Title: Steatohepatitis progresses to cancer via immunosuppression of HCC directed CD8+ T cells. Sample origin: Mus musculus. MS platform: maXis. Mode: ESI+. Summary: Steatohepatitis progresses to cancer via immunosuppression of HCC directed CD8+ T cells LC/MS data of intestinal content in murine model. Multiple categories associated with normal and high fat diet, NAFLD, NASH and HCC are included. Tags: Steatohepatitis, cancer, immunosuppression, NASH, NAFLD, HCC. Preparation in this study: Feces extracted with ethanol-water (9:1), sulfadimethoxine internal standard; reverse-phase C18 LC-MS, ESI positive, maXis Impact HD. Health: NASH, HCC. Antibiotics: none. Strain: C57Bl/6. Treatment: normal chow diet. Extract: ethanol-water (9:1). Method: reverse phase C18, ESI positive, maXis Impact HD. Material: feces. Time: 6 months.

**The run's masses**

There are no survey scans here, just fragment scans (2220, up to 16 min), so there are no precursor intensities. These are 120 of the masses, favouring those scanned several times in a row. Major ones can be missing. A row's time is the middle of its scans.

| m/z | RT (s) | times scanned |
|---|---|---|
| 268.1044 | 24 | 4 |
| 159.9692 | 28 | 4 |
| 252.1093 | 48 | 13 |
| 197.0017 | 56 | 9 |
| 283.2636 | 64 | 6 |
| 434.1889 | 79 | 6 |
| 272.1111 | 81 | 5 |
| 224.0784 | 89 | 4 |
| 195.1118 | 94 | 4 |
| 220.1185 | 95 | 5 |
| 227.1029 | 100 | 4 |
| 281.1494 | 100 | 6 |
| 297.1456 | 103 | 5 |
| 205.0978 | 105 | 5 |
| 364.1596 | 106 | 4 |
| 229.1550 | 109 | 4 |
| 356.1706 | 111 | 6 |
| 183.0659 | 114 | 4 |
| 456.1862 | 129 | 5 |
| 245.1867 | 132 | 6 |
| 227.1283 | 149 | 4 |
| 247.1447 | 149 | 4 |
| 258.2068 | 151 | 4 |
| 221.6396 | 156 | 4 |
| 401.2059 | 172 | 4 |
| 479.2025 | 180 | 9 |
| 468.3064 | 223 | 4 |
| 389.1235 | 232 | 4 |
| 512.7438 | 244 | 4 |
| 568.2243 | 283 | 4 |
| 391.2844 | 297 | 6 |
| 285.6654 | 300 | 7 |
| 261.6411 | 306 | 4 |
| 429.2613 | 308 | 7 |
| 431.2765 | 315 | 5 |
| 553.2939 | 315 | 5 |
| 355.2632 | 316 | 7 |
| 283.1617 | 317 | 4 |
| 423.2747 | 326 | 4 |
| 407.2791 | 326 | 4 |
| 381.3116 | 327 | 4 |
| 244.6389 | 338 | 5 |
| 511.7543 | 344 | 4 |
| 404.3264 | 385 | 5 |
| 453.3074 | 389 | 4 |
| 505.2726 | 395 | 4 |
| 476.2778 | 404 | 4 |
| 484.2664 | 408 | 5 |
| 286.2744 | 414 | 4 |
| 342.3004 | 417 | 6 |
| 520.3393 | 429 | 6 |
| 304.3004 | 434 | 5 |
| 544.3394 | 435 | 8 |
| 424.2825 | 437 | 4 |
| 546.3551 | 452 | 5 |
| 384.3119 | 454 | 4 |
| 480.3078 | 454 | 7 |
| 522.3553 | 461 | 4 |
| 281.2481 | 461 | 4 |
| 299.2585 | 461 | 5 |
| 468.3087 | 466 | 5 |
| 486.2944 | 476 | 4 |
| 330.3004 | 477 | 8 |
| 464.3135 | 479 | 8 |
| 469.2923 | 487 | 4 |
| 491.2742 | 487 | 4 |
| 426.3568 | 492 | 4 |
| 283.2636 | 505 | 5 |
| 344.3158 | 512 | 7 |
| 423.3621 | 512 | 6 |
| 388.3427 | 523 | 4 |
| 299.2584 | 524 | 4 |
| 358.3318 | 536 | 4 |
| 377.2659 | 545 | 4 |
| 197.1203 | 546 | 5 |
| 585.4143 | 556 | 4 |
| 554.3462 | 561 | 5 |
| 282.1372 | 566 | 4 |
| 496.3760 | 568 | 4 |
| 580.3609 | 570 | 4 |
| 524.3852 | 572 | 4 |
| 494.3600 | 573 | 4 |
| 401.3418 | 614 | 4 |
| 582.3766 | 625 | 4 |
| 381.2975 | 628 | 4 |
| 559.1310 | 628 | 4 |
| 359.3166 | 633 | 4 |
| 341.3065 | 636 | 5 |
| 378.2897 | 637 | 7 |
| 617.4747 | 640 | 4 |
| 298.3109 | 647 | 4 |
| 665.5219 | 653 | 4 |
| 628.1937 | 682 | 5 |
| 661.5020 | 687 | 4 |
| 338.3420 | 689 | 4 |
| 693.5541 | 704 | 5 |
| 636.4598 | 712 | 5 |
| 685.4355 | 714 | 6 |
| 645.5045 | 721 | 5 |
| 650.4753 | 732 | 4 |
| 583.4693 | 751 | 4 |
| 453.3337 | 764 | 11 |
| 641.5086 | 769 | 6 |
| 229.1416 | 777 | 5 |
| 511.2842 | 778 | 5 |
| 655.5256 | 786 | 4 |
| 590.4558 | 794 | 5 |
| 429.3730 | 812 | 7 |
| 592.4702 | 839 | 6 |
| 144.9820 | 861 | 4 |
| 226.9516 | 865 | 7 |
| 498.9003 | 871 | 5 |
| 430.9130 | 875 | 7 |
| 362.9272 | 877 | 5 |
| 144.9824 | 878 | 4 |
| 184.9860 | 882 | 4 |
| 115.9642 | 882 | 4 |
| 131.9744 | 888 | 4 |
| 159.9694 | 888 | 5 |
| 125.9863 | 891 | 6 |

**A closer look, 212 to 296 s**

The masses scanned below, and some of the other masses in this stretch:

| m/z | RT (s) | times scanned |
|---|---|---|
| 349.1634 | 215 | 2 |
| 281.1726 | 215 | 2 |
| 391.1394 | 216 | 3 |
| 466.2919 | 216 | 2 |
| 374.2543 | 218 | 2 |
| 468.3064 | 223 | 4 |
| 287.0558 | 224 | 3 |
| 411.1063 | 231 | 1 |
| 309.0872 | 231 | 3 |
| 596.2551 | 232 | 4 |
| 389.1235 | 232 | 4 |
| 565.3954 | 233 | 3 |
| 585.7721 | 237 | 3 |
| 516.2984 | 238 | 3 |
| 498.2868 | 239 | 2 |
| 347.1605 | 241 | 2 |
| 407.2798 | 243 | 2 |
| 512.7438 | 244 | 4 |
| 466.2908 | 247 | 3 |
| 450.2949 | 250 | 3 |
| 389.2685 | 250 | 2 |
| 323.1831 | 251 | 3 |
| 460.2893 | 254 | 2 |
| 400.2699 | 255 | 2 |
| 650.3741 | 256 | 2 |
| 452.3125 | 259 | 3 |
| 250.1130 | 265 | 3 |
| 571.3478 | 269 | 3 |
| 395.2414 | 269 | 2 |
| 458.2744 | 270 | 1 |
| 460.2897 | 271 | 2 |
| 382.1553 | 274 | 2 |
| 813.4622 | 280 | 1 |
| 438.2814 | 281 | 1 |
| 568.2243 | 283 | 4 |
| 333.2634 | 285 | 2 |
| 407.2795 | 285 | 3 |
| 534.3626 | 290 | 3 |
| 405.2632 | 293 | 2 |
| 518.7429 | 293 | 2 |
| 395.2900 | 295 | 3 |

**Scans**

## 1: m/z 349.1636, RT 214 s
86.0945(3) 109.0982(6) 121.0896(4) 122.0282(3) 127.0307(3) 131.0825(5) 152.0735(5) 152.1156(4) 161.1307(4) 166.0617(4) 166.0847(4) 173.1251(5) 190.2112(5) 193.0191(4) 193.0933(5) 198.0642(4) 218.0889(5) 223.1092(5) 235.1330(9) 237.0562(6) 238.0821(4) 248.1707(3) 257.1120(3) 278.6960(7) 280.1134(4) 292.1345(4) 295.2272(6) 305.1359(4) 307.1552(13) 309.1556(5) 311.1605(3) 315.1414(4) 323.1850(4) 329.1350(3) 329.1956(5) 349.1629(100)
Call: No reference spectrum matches. Formula: undetermined. Losses from the precursor: C2H2O to 307.1552.

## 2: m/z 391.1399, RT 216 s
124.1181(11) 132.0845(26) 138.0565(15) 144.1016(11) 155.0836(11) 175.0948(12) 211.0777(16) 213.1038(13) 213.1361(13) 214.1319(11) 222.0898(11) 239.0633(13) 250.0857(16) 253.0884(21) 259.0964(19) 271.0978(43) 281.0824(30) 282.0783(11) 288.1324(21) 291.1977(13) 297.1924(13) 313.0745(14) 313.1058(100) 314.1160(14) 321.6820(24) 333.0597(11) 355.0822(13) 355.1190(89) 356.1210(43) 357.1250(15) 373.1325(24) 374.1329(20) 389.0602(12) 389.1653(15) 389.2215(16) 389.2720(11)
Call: Ion formula probably C20H23O8+.

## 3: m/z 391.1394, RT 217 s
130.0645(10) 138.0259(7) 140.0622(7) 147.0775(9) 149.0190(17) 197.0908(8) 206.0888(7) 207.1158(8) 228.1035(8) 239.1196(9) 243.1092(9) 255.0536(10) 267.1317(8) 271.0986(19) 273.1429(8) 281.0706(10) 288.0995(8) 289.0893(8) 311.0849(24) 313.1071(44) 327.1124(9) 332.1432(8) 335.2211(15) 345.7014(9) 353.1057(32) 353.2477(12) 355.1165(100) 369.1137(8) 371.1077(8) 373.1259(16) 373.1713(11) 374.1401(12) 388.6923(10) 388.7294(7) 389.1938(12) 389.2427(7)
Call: Ion formula probably C20H23O8+. A better scan would help confirm this.
Peak formulas, by exact mass: 207.1158 = C16H15+; 271.0986 = C16H15O4+; 289.0893 = C12H17O8+; 313.1071 = C18H17O5+; 355.1165 = C20H19O6+; 373.1259 = C20H21O7+

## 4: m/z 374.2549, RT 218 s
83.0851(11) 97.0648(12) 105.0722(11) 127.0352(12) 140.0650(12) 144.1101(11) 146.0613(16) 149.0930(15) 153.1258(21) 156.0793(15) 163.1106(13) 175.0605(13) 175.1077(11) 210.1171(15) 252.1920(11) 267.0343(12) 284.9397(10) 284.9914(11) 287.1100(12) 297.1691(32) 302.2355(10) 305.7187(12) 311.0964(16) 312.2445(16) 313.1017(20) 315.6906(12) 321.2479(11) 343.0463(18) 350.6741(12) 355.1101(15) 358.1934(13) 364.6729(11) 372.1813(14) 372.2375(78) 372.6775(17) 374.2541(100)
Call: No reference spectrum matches. Formula candidates: C19H36NO6+, score 0.11. Fragments with one fitting formula: 83.0851 C6H11+.

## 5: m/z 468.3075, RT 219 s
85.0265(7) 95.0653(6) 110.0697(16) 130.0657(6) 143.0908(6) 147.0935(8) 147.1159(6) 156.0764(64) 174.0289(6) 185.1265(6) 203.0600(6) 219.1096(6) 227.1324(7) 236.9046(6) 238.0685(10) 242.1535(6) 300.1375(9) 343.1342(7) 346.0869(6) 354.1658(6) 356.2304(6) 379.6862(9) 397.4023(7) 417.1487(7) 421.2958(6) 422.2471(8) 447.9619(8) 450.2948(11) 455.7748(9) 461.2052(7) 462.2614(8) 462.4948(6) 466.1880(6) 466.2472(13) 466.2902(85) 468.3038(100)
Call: Ion formula probably C24H42N3O6+. A better scan would help confirm this.

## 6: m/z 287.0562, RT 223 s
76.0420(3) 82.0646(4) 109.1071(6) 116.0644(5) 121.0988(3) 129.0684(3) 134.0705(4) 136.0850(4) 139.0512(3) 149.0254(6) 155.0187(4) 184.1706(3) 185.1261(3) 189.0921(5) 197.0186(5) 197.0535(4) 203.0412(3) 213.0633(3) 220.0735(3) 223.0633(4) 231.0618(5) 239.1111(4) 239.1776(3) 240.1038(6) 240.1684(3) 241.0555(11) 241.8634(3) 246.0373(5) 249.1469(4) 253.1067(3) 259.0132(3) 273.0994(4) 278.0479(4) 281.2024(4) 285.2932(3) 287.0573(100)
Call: Ion formula probably C15H11O6+. A better scan would help confirm this.

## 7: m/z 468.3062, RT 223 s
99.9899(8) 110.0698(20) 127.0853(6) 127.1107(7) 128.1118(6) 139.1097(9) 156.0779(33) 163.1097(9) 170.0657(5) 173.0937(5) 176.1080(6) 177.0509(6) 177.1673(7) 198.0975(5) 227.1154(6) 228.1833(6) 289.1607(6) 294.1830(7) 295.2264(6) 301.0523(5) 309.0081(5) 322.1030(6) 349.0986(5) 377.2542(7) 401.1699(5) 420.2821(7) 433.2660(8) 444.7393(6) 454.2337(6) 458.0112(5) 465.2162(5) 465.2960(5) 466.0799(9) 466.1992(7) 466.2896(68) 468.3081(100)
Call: Ion formula probably C24H42N3O6+. A better scan would help confirm this.
Peak formulas, by exact mass: 110.0698 = C5H8N3+; 127.0853 = C6H11N2O+; 127.1107 = C8H15O+; 170.0657 = C4H12NO6+; 173.0937 = C7H13N2O3+; 176.1080 = C11H14NO+; 177.0509 = C5H9N2O5+; 198.0975 = C6H16NO6+; 294.1830 = C15H24N3O3+; 295.2264 = C18H31O3+; 420.2821 = C23H38N3O4+; 433.2660 = C24H37N2O5+; 468.3081 = C24H42N3O6+ precursor

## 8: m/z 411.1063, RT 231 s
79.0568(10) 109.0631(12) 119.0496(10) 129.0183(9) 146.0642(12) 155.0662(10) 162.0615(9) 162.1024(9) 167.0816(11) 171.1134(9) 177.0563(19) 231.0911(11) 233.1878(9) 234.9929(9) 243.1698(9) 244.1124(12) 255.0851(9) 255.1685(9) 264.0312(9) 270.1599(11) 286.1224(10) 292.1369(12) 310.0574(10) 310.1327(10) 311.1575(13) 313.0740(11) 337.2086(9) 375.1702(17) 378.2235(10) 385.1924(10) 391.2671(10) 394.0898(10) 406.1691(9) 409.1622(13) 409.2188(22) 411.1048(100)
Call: The ion is C20H20NaO8+. Another ion of the same compound would help confirm this.

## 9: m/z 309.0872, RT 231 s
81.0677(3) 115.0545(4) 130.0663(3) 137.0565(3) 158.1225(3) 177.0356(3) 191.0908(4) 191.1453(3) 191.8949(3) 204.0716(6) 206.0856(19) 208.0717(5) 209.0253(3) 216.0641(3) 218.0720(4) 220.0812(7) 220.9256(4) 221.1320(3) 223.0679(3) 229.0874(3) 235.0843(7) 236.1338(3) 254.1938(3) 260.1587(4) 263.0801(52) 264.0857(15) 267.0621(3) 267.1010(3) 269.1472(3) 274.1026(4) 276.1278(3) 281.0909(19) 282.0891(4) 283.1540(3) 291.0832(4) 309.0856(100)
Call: C17H13N2O4+; most likely C17H12N2O4 as [M+H]+. No structure assigned.
Peak formulas, by exact mass: 115.0545 = C9H7+; 130.0663 = C9H8N+; 216.0641 = C12H10NO3+; 263.0801 = C16H11N2O2+; 267.0621 = C16H11O4+; 281.0909 = C16H13N2O3+; 309.0856 = C17H13N2O4+ precursor
Chance of each structure for C17H12N2O4 [M+H]+: 47% Flazin, O=C(O)c1cc2c([nH]c3ccccc32)c(-c2ccc(CO)o2)n1; 53% not listed

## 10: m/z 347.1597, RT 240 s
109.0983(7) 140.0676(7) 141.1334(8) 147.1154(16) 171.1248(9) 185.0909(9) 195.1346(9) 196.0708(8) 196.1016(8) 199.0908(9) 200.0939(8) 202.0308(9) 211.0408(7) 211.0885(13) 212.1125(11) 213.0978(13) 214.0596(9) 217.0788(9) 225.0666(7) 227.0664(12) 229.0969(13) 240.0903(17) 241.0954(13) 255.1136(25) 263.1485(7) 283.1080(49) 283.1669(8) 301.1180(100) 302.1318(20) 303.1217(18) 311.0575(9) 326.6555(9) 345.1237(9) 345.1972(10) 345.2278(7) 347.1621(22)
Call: Ion formula probably C18H23N2O5+. The call may need more than this one scan.
Peak formulas, by exact mass: 147.1154 = C11H15+; 185.0909 = C8H13N2O3+; 211.0885 = C13H11N2O+; 227.0664 = C9H11N2O5+; 229.0969 = C13H13N2O2+; 241.0954 = C14H13N2O2+; 255.1136 = C15H15N2O2+; 283.1080 = C16H15N2O3+; 301.1180 = C16H17N2O4+; 347.1621 = C18H23N2O5+ precursor

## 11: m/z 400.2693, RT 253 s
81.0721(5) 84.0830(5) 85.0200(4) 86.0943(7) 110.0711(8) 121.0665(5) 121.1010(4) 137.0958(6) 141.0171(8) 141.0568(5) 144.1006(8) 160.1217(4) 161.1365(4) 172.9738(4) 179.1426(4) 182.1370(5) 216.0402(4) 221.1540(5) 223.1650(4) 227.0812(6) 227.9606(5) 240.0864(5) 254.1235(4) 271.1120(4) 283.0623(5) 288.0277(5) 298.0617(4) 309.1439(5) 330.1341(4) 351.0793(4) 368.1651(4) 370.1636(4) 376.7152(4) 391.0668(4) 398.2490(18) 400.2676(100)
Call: Ion formula probably C21H38NO6+. The call may need more than this one scan.

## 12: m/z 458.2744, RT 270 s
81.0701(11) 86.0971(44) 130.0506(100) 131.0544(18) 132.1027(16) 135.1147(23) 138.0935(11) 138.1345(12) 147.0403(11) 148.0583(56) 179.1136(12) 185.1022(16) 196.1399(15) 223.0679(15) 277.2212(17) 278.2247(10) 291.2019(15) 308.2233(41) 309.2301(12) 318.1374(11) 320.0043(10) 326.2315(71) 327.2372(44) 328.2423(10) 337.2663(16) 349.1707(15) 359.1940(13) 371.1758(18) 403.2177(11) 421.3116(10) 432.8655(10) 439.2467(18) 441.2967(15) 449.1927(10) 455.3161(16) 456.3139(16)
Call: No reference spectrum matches. Formula: undetermined. Losses from the precursor: C5H8O4 to 326.2315. Fragments with one fitting formula: 86.0971 C5H12N+, 81.0701 C6H9+.

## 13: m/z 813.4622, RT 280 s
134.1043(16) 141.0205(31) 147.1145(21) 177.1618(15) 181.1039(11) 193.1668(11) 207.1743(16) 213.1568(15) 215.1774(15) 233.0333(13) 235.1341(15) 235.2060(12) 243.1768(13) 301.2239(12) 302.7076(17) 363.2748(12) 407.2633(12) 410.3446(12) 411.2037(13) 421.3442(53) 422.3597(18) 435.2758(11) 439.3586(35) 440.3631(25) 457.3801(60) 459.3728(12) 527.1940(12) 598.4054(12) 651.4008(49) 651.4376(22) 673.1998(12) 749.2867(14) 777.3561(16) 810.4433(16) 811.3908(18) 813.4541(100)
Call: Ion formula probably C42H69O15+.

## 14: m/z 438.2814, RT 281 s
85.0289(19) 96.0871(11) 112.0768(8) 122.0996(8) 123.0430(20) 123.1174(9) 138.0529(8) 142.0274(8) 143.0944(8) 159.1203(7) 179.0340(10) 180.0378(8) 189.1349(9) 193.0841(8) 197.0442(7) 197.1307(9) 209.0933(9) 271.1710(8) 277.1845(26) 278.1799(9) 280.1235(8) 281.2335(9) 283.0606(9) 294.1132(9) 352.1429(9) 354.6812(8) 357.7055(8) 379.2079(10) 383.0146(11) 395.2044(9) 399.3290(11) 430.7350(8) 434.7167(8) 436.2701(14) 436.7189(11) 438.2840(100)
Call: Ion formula probably C24H40NO6+. A better scan would help confirm this.

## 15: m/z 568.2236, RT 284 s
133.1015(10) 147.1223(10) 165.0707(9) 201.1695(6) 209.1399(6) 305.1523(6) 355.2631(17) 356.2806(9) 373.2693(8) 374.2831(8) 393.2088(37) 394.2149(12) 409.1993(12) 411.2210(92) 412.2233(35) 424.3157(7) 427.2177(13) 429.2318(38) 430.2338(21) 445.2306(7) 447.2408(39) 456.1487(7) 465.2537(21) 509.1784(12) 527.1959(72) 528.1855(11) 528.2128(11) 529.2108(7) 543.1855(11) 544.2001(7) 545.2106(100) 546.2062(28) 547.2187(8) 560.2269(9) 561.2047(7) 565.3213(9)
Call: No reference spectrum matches. Formula: undetermined. Fragments with one fitting formula: 133.1015 C10H13+.

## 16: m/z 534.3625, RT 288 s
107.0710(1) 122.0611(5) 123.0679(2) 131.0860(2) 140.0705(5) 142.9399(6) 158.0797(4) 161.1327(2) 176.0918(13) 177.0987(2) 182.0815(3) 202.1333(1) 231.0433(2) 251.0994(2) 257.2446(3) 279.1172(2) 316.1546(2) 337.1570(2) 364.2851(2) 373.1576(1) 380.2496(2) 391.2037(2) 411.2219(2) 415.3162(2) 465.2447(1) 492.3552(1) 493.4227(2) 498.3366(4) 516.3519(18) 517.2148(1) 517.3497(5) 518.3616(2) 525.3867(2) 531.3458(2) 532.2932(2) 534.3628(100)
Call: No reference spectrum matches. Formula: undetermined. Losses from the precursor: H2O to 516.3519. Fragments with one fitting formula: 161.1327 C12H17+, 131.0860 C10H11+.

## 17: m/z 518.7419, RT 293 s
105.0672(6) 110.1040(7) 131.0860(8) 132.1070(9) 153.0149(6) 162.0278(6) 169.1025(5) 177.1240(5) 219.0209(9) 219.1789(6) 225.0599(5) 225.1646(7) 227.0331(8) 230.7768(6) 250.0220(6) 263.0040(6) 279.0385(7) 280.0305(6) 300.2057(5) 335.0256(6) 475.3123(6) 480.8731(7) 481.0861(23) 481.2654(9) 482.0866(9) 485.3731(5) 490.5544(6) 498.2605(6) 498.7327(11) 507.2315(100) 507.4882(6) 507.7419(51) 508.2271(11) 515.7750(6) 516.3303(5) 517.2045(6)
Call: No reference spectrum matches. Formula: undetermined. Losses from the precursor: HF to 498.7327. Fragments with one fitting formula: 131.0860 C10H11+.

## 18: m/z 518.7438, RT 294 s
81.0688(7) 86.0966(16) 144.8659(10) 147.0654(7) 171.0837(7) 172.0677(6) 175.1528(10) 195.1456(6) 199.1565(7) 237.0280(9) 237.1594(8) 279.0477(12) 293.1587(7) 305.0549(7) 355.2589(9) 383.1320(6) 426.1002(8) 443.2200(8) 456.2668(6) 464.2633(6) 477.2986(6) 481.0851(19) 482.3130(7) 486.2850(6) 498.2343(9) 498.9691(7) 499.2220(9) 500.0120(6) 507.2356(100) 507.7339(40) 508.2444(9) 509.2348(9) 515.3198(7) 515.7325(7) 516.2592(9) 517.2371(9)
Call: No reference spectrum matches. Formula: undetermined. Fragments with one fitting formula: 86.0966 C5H12N+.

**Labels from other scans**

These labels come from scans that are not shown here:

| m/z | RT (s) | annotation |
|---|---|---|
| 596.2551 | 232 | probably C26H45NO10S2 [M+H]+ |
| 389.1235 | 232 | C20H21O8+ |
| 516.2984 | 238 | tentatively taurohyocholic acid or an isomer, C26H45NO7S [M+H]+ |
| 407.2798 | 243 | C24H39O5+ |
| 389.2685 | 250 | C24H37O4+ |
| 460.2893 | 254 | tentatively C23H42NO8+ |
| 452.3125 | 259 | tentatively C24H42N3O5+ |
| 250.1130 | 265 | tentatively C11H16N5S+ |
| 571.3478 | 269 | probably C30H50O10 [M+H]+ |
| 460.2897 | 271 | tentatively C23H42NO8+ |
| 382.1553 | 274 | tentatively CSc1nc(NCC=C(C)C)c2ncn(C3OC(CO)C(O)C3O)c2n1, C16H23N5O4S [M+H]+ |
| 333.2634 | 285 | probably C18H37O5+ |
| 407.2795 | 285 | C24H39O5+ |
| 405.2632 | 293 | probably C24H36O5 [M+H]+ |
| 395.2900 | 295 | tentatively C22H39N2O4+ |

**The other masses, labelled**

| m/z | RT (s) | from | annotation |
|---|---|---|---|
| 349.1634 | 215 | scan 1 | unlabelled |
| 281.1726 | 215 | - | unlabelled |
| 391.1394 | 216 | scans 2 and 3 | tentatively C20H23O8+ |
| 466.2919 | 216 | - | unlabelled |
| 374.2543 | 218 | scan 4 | unlabelled |
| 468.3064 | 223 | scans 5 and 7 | tentatively C24H42N3O6+ |
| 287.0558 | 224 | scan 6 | tentatively C15H11O6+ |
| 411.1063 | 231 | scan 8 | probably C20H20NaO8+ |
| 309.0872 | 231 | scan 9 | probably C17H12N2O4 [M+H]+ |
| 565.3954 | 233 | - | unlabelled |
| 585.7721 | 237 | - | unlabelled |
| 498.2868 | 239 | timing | probably [M+H-H2O]+ of the molecule that gives 516.2984 (tentatively taurohyocholic acid or an isomer) |
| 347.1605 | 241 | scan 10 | tentatively C18H23N2O5+ |
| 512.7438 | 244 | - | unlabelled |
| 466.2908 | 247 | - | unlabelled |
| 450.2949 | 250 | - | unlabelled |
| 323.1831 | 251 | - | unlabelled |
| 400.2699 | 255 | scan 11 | tentatively C21H38NO6+ |
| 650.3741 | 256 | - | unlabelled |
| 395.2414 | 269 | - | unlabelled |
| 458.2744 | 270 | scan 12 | unlabelled |
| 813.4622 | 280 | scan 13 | tentatively C42H69O15+ |
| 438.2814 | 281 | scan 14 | tentatively C24H40NO6+ |
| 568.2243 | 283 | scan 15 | unlabelled |
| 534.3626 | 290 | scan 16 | unlabelled |
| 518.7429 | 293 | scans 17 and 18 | unlabelled |

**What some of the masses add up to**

- At 238 s, 2 masses probably come from one molecule, tentatively taurohyocholic acid or an isomer (C26H45NO7S): 516.2984 [M+H]+ and 498.2868 [M+H-H2O]+.